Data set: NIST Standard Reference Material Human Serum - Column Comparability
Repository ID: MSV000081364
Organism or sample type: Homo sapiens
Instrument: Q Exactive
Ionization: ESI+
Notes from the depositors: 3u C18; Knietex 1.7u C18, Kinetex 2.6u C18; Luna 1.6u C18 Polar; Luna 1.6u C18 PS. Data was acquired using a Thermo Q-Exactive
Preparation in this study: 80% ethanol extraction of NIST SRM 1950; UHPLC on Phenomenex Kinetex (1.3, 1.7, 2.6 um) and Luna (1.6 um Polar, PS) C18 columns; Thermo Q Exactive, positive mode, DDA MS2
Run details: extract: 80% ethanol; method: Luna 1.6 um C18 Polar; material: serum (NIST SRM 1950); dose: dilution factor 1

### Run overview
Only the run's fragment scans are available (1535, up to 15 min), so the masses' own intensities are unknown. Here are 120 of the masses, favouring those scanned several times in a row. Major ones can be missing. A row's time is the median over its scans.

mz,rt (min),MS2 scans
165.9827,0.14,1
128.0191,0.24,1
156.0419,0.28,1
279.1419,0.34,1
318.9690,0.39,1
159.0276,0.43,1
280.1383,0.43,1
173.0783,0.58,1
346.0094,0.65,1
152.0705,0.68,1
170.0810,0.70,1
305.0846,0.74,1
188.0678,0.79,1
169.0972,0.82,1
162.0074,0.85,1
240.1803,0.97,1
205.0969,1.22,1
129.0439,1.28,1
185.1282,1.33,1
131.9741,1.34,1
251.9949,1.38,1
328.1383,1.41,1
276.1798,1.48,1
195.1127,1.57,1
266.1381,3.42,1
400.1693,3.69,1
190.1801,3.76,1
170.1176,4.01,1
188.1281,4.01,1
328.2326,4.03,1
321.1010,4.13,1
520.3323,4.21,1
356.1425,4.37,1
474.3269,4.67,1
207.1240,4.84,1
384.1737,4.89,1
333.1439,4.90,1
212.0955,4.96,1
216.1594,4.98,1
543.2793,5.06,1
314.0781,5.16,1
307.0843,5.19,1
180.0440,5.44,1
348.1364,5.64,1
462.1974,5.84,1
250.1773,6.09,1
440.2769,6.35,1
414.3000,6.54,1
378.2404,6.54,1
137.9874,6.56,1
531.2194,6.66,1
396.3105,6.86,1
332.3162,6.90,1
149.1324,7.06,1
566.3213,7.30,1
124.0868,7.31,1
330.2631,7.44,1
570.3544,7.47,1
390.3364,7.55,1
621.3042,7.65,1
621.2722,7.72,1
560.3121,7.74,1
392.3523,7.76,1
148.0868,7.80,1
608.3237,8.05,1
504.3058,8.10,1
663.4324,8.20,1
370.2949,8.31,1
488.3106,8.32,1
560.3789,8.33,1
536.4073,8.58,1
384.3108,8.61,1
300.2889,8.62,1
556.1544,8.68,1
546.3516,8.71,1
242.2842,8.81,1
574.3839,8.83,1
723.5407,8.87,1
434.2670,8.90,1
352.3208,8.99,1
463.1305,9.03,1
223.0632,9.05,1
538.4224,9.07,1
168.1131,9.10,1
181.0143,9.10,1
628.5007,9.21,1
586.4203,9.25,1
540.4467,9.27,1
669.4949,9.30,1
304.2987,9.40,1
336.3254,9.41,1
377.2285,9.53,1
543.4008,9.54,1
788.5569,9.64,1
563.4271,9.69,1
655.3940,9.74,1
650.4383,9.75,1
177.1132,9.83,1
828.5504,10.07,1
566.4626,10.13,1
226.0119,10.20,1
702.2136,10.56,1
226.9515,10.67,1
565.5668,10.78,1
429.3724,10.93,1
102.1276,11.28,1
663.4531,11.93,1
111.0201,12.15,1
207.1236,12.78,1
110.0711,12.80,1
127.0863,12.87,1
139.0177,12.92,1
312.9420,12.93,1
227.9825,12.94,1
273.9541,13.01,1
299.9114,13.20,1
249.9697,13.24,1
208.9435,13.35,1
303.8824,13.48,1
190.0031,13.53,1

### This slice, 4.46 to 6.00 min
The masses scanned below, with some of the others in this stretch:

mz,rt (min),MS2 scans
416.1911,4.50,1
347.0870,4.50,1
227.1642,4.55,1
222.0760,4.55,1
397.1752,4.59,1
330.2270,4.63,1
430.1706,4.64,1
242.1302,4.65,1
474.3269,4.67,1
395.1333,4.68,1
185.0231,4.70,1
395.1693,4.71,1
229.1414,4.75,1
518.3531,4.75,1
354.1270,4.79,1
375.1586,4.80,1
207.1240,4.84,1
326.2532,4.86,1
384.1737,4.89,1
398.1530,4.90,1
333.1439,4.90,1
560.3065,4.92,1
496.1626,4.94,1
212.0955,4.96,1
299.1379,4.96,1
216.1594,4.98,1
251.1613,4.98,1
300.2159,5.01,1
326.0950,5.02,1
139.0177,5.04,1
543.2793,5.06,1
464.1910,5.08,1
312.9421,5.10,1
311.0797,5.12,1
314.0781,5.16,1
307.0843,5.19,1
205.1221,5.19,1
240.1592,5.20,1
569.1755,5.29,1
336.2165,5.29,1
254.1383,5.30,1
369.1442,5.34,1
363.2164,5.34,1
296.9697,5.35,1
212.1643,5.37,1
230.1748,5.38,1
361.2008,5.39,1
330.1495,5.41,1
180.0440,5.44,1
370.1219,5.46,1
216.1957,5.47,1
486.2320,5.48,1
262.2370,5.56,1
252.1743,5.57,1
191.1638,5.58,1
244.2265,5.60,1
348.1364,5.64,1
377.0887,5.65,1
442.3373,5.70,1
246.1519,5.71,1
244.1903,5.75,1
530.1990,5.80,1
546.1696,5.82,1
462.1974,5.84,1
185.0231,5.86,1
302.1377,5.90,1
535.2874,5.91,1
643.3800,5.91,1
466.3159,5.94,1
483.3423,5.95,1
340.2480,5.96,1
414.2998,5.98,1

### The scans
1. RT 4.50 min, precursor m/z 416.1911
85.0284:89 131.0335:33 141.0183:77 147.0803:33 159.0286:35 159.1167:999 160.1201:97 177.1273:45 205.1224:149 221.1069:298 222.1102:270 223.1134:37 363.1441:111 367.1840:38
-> Likely formula C19H26O9 ([M+NH4]+, ion C19H30NO9+).
Assigned peaks: 85.0284 = C4H5O2+; 141.0183 = C6H5O4+; 159.1167 = C12H15+; 177.1273 = C12H17O+; 205.1224 = C13H17O2+; 363.1441 = C19H23O7+ (2 H2O + NH3 lost)

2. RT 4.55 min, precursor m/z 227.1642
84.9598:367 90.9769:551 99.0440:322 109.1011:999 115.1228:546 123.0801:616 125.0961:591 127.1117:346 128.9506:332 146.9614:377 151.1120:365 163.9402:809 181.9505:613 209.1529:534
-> Likely formula C13H22O3 ([M+H]+, ion C13H23O3+).
Assigned peaks: 99.0440 = C5H7O2+ (C8H16O lost); 109.1011 = C8H13+ (C5H10O3 lost); 123.0801 = C8H11O+ (C5H12O2 lost); 125.0961 = C8H13O+ (C5H10O2 lost); 127.1117 = C8H15O+ (C5H8O2 lost); 151.1120 = C10H15O+ (C3H8O2 lost); 209.1529 = C13H21O2+ (H2O lost)

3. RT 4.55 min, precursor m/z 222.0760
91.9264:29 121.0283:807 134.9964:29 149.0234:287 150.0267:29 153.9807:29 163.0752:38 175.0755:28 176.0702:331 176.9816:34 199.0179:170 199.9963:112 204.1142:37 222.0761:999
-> Ion formula C11H12NO4+; adduct and structure open.
Assigned peaks: 121.0283 = C7H5O2+ (C4H7NO2 lost); 149.0234 = C8H5O3+ (C3H7NO lost); 163.0752 = C10H11O2+ (CHNO2 lost); 176.0702 = C10H10NO2+ (CH2O2 lost); 222.0761 = precursor

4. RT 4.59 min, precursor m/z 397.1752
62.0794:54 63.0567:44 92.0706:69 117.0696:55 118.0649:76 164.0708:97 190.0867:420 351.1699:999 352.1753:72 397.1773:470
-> [M+H]+ of C22H24N2O5: Benazeprilat, O=C(O)CN1C(=O)C(NC(CCc2ccccc2)C(=O)O)CCc2ccccc21, or an isomer much like it. Class: Carboxylic acids and derivatives.
Assigned peaks: 92.0706 = C3H10NO2+; 117.0696 = C9H9+; 118.0649 = C8H8N+; 164.0708 = C9H10NO2+; 190.0867 = C11H12NO2+; 351.1699 = C21H23N2O3+ (CH2O2 lost); 397.1773 = precursor

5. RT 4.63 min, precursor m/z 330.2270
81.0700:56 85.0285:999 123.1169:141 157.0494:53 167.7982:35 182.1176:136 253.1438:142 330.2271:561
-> Tentatively the lipid CAR 10:1;O (C17H31NO5, [M+H]+).
Assigned peaks: 81.0700 = C6H9+; 85.0285 = C4H5O2+; 123.1169 = C9H15+; 157.0494 = C7H9O4+ (C10H23NO lost); 182.1176 = C10H16NO2+ (C7H16O3 lost); 253.1438 = C14H21O4+; 330.2271 = precursor

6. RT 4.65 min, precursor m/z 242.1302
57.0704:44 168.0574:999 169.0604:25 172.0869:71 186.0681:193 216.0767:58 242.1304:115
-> Best structure, with high confidence: threo-Dihydrobupropion, CC(NC(C)(C)C)C(O)c1cccc(Cl)c1 (C13H20ClNO, [M+H]+). Class: Benzene and substituted derivatives.
Chance of each structure for C13H20ClNO [M+H]+: threo-Dihydrobupropion, CC(NC(C)(C)C)C(O)c1cccc(Cl)c1, p=96%; something else, p=4%
Assigned peaks: 57.0704 = C4H9+ (C9H12ClNO lost); 168.0574 = C9H11ClN+ (C4H10O lost); 186.0681 = C9H13ClNO+ (C4H8 lost); 242.1304 = precursor

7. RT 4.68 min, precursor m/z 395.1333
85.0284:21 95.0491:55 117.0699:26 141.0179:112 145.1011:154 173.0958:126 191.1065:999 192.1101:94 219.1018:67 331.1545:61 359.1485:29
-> Ion formula C19H23O9+; adduct and structure open.
Chance of each structure for C19H24O10 [M+H-H2O]+: CC(Cc1ccc(C(C)C(=O)OC2OC(C(=O)O)C(O)C(O)C2O)cc1)C(=O)O, p=30%; something else, p=70%
Assigned peaks: 95.0491 = C6H7O+; 141.0179 = C6H5O4+; 145.1011 = C11H13+; 173.0958 = C12H13O+; 191.1065 = C12H15O2+; 219.1018 = C13H15O3+ (C6H8O6 lost)

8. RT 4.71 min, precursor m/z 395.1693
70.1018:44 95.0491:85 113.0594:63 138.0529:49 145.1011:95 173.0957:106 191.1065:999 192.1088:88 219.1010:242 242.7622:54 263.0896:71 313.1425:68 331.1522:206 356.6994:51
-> Likely formula C20H26O8 ([M+H]+, ion C20H27O8+).
Assigned peaks: 95.0491 = C6H7O+; 113.0594 = C6H9O2+; 145.1011 = C11H13+; 173.0957 = C12H13O+; 191.1065 = C12H15O2+; 219.1010 = C13H15O3+ (C7H12O5 lost); 313.1425 = C19H21O4+

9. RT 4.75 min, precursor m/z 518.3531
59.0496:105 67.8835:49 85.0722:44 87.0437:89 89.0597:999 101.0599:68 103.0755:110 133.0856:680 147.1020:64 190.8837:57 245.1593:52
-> Likely formula C23H48O11 ([M+NH4]+, ion C23H52NO11+). Class: Organooxygen compounds.
Assigned peaks: 59.0496 = C3H7O+; 87.0437 = C4H7O2+; 89.0597 = C4H9O2+; 101.0599 = C5H9O2+; 103.0755 = C5H11O2+; 133.0856 = C6H13O3+; 147.1020 = C7H15O3+

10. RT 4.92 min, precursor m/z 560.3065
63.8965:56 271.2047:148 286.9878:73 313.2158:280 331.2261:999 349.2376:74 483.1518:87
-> Likely formula C27H42O11 ([M+NH4]+, ion C27H46NO11+). Class: Steroids and steroid derivatives.
Chance of each structure for C27H42O11 [M+NH4]+: Cortolone-3-glucuronide, CC12CC(OC3OC(C(=O)O)C(O)C(O)C3O)CCC1CCC1C2C(=O)CC2(C)C1CCC2(O)C(O)CO, p=44%; CC12CCC(OC3OC(C(=O)O)C(O)C(O)C3O)CC1CCC1C2C(=O)CC2(C)C1CCC2(O)C(O)CO, p=18%; something else, p=38%
Assigned peaks: 271.2047 = C19H27O+; 331.2261 = C21H31O3+; 349.2376 = C21H33O4+

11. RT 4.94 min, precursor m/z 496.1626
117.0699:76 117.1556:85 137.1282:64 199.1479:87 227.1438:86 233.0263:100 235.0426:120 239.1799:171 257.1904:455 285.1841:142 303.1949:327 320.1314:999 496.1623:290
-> Tentative formulas, best first: C23H30NO9S+ 0.26. Precursor loses C6H8O6 to 320.1314. Small ions: 117.0699 C9H9+.

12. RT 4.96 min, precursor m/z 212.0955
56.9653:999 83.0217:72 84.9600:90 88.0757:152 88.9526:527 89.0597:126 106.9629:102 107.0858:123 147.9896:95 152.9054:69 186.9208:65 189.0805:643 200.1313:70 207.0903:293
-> Small ions: 107.0858 C8H11+, 89.0597 C4H9O2+, 88.0757 C4H10NO+.

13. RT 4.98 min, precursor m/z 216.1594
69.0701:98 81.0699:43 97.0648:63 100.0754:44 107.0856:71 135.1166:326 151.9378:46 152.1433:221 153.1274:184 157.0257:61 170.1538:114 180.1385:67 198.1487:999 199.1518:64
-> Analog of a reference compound (CCCC(C)CC(CN)CC(=O)O); mass difference +27.9949, +CO. That gives C11H21NO3 ([M+H]+). The formula is firmer than the structure.
Assigned peaks: 69.0701 = C5H9+ (C6H13NO3 lost); 81.0699 = C6H9+ (C5H13NO3 lost); 97.0648 = C6H9O+ (C5H13NO2 lost); 100.0754 = C5H10NO+ (C6H12O2 lost); 107.0856 = C8H11+; 135.1166 = C10H15+; 152.1433 = C10H18N+ (CH2O2 + H2O lost); 153.1274 = C10H17O+ (CH5NO2 lost); 170.1538 = C10H20NO+ (CH2O2 lost); 180.1385 = C11H18NO+ (2 H2O lost); 198.1487 = C11H20NO2+ (H2O lost)

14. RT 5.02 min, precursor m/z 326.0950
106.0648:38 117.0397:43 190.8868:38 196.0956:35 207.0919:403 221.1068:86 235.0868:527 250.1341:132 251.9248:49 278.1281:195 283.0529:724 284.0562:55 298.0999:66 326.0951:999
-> Tentative composition C17H16N3O2S+.
Assigned peaks: 106.0648 = C7H8N+; 207.0919 = C14H11N2+ (C3H5NO2S lost); 221.1068 = C15H13N2+ (C2H3NO2S lost); 235.0868 = C15H11N2O+ (C2H5NOS lost); 250.1341 = C16H16N3+ (CO2S lost); 278.1281 = C17H16N3O+ (OS lost); 283.0529 = C15H11N2O2S+ (C2H5N lost); 298.0999 = C16H16N3OS+ (CO lost); 326.0951 = precursor

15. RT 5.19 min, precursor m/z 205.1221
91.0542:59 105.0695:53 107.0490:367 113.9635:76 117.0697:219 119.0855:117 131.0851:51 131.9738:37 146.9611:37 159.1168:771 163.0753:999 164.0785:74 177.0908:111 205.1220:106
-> Ion formula C13H17O2+; adduct and structure open. Class: Phenylpropanoic acids.
Assigned peaks: 91.0542 = C7H7+ (C6H10O2 lost); 105.0695 = C8H9+ (C5H8O2 lost); 107.0490 = C7H7O+ (C6H10O lost); 117.0697 = C9H9+ (C4H8O2 lost); 119.0855 = C9H11+ (C4H6O2 lost); 131.0851 = C10H11+ (C3H6O2 lost); 159.1168 = C12H15+ (CH2O2 lost); 163.0753 = C10H11O2+ (C3H6 lost); 177.0908 = C11H13O2+ (C2H4 lost); 205.1220 = precursor

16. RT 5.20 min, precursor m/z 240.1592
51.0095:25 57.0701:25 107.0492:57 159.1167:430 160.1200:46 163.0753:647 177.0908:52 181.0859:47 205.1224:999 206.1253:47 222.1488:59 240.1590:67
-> Likely 2-Hydroxyibuprofen, CC(C(=O)O)c1ccc(CC(C)(C)O)cc1 (C13H18O3, [M+NH4]+). Class: Phenylpropanoic acids.
Chance of each structure for C13H18O3 [M+NH4]+: 2-Hydroxyibuprofen, CC(C(=O)O)c1ccc(CC(C)(C)O)cc1, p=82%; something else, p=18%
Assigned peaks: 107.0492 = C7H7O+ (C6H15NO2 lost); 159.1167 = C12H15+; 163.0753 = C10H11O2+; 177.0908 = C11H13O2+; 181.0859 = C10H13O3+ (C3H9N lost); 205.1224 = C13H17O2+ (H2O + NH3 lost); 222.1488 = C13H20NO2+ (H2O lost); 240.1590 = precursor

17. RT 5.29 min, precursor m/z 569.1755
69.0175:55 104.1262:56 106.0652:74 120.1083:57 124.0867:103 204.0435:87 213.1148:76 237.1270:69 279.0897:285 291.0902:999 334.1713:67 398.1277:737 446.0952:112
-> Likely formula C25H28N8O4S2 ([M+H]+, ion C25H29N8O4S2+). Class: Benzene and substituted derivatives.
Chance of each structure for C25H28N8O4S2 [M+H]+: Cc1cc(C)nc(NS(=O)(=O)c2ccc(NCNc3ccc(S(=O)(=O)Nc4nc(C)cc(C)n4)cc3)cc2)n1 (in silico), p=19%; Cc1cc(NS(=O)(=O)c2ccc(NCNc3ccc(S(=O)(=O)Nc4cc(C)nc(C)n4)cc3)cc2)nc(C)n1 (in silico), p=3%; something else, p=78%
Assigned peaks: 106.0652 = C7H8N+; 124.0867 = C6H10N3+; 398.1277 = C19H20N5O3S+ (C6H9N3OS lost); 446.0952 = C19H20N5O4S2+ (C6H9N3 lost)

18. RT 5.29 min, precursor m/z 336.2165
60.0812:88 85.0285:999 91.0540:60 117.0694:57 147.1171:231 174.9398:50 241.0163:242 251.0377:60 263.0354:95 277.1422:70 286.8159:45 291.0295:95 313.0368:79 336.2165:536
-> Ion formula C19H30NO4+; adduct and structure open. Class: Fatty Acyls.
Assigned peaks: 60.0812 = C3H10N+; 85.0285 = C4H5O2+; 91.0540 = C7H7+; 117.0694 = C9H9+; 147.1171 = C11H15+ (C8H15NO4 lost); 336.2165 = precursor

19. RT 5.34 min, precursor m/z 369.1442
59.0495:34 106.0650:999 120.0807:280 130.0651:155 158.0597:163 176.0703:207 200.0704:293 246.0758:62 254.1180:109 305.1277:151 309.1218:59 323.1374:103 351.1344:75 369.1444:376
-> Likely formula C20H20N2O5 ([M+H]+, ion C20H21N2O5+). Class: Carboxylic acids and derivatives.
Chance of each structure for C20H20N2O5 [M+H]+: O=C(O)CC(N=Cc1ccccc1)C(=O)NC(Cc1ccccc1)C(=O)O (in silico), p=13%; O=C(O)CC1NC(c2ccccc2)N(C(Cc2ccccc2)C(=O)O)C1=O (in silico), p=5%; something else, p=82%
Assigned peaks: 106.0650 = C7H8N+; 120.0807 = C8H10N+; 130.0651 = C9H8N+; 158.0597 = C10H8NO+; 176.0703 = C10H10NO2+ (C10H11NO3 lost); 200.0704 = C12H10NO2+ (C8H11NO3 lost); 246.0758 = C13H12NO4+ (C7H9NO lost); 254.1180 = C16H16NO2+ (C4H5NO3 lost); 305.1277 = C19H17N2O2+ (CH2O2 + H2O lost); 351.1344 = C20H19N2O4+ (H2O lost); 369.1444 = precursor

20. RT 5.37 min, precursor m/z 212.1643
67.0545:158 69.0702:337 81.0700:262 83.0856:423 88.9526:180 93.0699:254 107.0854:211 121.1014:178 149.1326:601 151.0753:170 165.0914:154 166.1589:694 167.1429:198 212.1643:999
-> Ion formula C12H22NO2+; adduct and structure open.
Assigned peaks: 67.0545 = C5H7+ (C7H15NO2 lost); 69.0702 = C5H9+ (C7H13NO2 lost); 81.0700 = C6H9+ (C6H13NO2 lost); 83.0856 = C6H11+ (C6H11NO2 lost); 93.0699 = C7H9+ (C5H13NO2 lost); 107.0854 = C8H11+ (C4H11NO2 lost); 121.1014 = C9H13+ (C3H9NO2 lost); 149.1326 = C11H17+ (CH5NO2 lost); 166.1589 = C11H20N+ (CH2O2 lost); 167.1429 = C11H19O+ (CH3NO lost); 212.1643 = precursor

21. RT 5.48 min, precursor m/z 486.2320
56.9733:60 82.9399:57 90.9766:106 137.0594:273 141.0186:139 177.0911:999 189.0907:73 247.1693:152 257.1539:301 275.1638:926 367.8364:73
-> Likely formula C23H32O10 ([M+NH4]+, ion C23H36NO10+).
Assigned peaks: 137.0594 = C8H9O2+; 141.0186 = C6H5O4+; 177.0911 = C11H13O2+; 189.0907 = C12H13O2+; 247.1693 = C16H23O2+; 257.1539 = C17H21O2+; 275.1638 = C17H23O3+

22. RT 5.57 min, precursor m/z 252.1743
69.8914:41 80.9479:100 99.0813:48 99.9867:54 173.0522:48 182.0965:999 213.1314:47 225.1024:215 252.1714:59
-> Tentative composition C18H22N+.
Chance of each structure for C18H21N [M+H]+: 9-hexylcarbazole, CCCCCCn1c2ccccc2c2ccccc21, p=16%; something else, p=84%
Assigned peaks: 182.0965 = C13H12N+ (C5H10 lost)

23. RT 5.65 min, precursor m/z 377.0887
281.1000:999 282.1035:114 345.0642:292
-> Likely formula C14H18N4O5S ([M+Na]+, ion C14H18N4NaO5S+). Another ion of the same compound would help confirm this.
Assigned peaks: 281.1000 = C13H14N4NaO2+ (CH4O3S lost)

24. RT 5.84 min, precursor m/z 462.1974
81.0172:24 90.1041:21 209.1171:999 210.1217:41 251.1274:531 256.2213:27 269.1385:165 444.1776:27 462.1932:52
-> Likely formula C20H28O11 ([M+NH4]+, ion C20H32NO11+).
Assigned peaks: 209.1171 = C12H17O3+; 251.1274 = C14H19O4+; 269.1385 = C14H21O5+ (C6H11NO6 lost); 462.1932 = precursor

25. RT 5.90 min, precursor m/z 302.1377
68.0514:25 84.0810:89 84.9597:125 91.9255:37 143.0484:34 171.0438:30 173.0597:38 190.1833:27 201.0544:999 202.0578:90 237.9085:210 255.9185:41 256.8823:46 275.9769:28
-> Ion formula C17H20NO4+; adduct and structure open. Class: Benzodioxoles.
Assigned peaks: 84.0810 = C5H10N+; 201.0544 = C12H9O3+ (C5H11NO lost)

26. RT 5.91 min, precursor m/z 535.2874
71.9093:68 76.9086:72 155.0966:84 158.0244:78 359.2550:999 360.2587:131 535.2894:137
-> Tentative composition C27H44NaO9+.
Assigned peaks: 359.2550 = C21H36NaO3+ (C6H8O6 lost); 535.2894 = precursor

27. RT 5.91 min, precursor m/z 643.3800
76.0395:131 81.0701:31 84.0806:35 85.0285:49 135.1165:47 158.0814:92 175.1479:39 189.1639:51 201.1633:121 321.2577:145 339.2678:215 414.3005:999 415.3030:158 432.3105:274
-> Likely formula C32H51NO11 ([M+NH4]+, ion C32H55N2O11+). Class: Steroids and steroid derivatives.
Assigned peaks: 76.0395 = C2H6NO2+; 85.0285 = C4H5O2+; 135.1165 = C10H15+; 158.0814 = C7H12NO3+; 189.1639 = C14H21+; 201.1633 = C15H21+; 321.2577 = C24H33+; 339.2678 = C24H35O+; 414.3005 = C26H40NO3+; 432.3105 = C26H42NO4+

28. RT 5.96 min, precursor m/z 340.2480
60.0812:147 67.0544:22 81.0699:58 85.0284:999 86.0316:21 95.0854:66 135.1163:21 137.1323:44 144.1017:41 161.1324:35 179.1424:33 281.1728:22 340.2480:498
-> Probably CAR 12:2, C19H33NO4, as [M+H]+.
Assigned peaks: 60.0812 = C3H10N+; 81.0699 = C6H9+; 85.0284 = C4H5O2+; 95.0854 = C7H11+; 137.1323 = C10H17+; 144.1017 = C7H14NO2+ (C12H20O2 lost); 340.2480 = precursor

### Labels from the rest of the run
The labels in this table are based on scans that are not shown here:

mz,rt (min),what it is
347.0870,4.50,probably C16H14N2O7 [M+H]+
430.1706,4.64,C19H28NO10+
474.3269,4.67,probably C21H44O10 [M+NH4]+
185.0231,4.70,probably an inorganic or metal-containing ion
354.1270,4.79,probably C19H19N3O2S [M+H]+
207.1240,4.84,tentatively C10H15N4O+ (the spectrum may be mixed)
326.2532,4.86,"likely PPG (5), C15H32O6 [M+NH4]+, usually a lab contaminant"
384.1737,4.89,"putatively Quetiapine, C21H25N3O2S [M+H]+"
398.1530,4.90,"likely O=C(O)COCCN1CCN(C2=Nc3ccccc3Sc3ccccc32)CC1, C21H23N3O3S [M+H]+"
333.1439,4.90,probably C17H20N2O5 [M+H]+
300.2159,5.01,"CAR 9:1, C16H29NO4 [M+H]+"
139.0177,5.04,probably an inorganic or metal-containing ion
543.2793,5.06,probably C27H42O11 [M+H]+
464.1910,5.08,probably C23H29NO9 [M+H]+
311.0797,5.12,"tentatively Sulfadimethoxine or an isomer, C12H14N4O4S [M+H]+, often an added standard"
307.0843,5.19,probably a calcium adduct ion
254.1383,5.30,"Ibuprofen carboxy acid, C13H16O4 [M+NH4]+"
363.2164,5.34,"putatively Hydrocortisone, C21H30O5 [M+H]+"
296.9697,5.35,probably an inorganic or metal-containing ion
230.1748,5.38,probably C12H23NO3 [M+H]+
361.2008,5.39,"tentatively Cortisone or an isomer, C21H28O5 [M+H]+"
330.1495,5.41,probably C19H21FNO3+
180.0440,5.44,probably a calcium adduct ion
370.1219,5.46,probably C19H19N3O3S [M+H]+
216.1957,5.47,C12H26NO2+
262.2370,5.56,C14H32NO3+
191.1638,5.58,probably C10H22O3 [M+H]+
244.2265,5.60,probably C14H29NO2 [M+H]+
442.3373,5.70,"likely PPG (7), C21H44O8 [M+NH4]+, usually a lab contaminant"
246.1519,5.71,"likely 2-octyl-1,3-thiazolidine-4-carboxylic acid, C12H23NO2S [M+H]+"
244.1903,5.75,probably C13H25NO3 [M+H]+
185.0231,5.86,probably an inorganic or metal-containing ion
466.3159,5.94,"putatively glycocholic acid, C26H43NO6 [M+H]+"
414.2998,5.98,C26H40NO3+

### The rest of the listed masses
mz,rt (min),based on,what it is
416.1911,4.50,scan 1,probably C19H26O9 [M+NH4]+
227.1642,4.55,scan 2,probably C13H22O3 [M+H]+
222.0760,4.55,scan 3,C11H12NO4+
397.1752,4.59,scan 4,"Benazeprilat or an isomer, C22H24N2O5 [M+H]+"
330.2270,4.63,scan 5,"tentatively CAR 10:1;O, C17H31NO5 [M+H]+"
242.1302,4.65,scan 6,"threo-Dihydrobupropion, C13H20ClNO [M+H]+"
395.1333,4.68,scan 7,C19H23O9+
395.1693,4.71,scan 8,probably C20H26O8 [M+H]+
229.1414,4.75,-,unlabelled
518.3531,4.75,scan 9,probably C23H48O11 [M+NH4]+
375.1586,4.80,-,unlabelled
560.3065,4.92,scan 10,probably C27H42O11 [M+NH4]+
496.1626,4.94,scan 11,unlabelled
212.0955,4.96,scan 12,unlabelled
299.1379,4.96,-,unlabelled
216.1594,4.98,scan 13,probably C11H21NO3 [M+H]+
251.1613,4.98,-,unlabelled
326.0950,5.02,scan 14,tentatively C17H16N3O2S+
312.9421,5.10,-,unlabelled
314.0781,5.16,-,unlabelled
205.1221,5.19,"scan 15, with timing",probably [M+H-H2O]+ of the molecule that gives 240.1592 (likely 2-Hydroxyibuprofen)
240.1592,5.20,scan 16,"likely 2-Hydroxyibuprofen, C13H18O3 [M+NH4]+"
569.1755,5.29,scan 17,probably C25H28N8O4S2 [M+H]+
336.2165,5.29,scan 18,C19H30NO4+
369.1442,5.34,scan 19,probably C20H20N2O5 [M+H]+
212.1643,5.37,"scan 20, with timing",probably [M+H-H2O]+ of the molecule that gives 230.1748 (C12H23NO3)
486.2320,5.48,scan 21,probably C23H32O10 [M+NH4]+
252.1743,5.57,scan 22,tentatively C18H22N+
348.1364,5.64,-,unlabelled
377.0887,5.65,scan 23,probably C14H18N4O5S [M+Na]+
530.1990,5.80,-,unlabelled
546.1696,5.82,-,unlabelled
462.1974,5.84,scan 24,probably C20H28O11 [M+NH4]+
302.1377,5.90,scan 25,C17H20NO4+
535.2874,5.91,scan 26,tentatively C27H44NaO9+
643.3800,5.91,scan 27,probably C32H51NO11 [M+NH4]+
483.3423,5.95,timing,probably [M+NH4]+ of the molecule that gives 466.3159 (putatively glycocholic acid)
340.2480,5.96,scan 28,"likely CAR 12:2, C19H33NO4 [M+H]+"

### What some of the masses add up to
- At 5.20 min, 2 masses probably come from one molecule, likely 2-Hydroxyibuprofen (C13H18O3): 240.1592 [M+NH4]+ and 205.1221 [M+H-H2O]+.
- At 5.38 min, 2 masses probably come from one molecule, C12H23NO3: 230.1748 [M+H]+ and 212.1643 [M+H-H2O]+.
- At 5.94 min, 2 masses probably come from one molecule, putatively glycocholic acid (C26H43NO6): 466.3159 [M+H]+ and 483.3423 [M+NH4]+.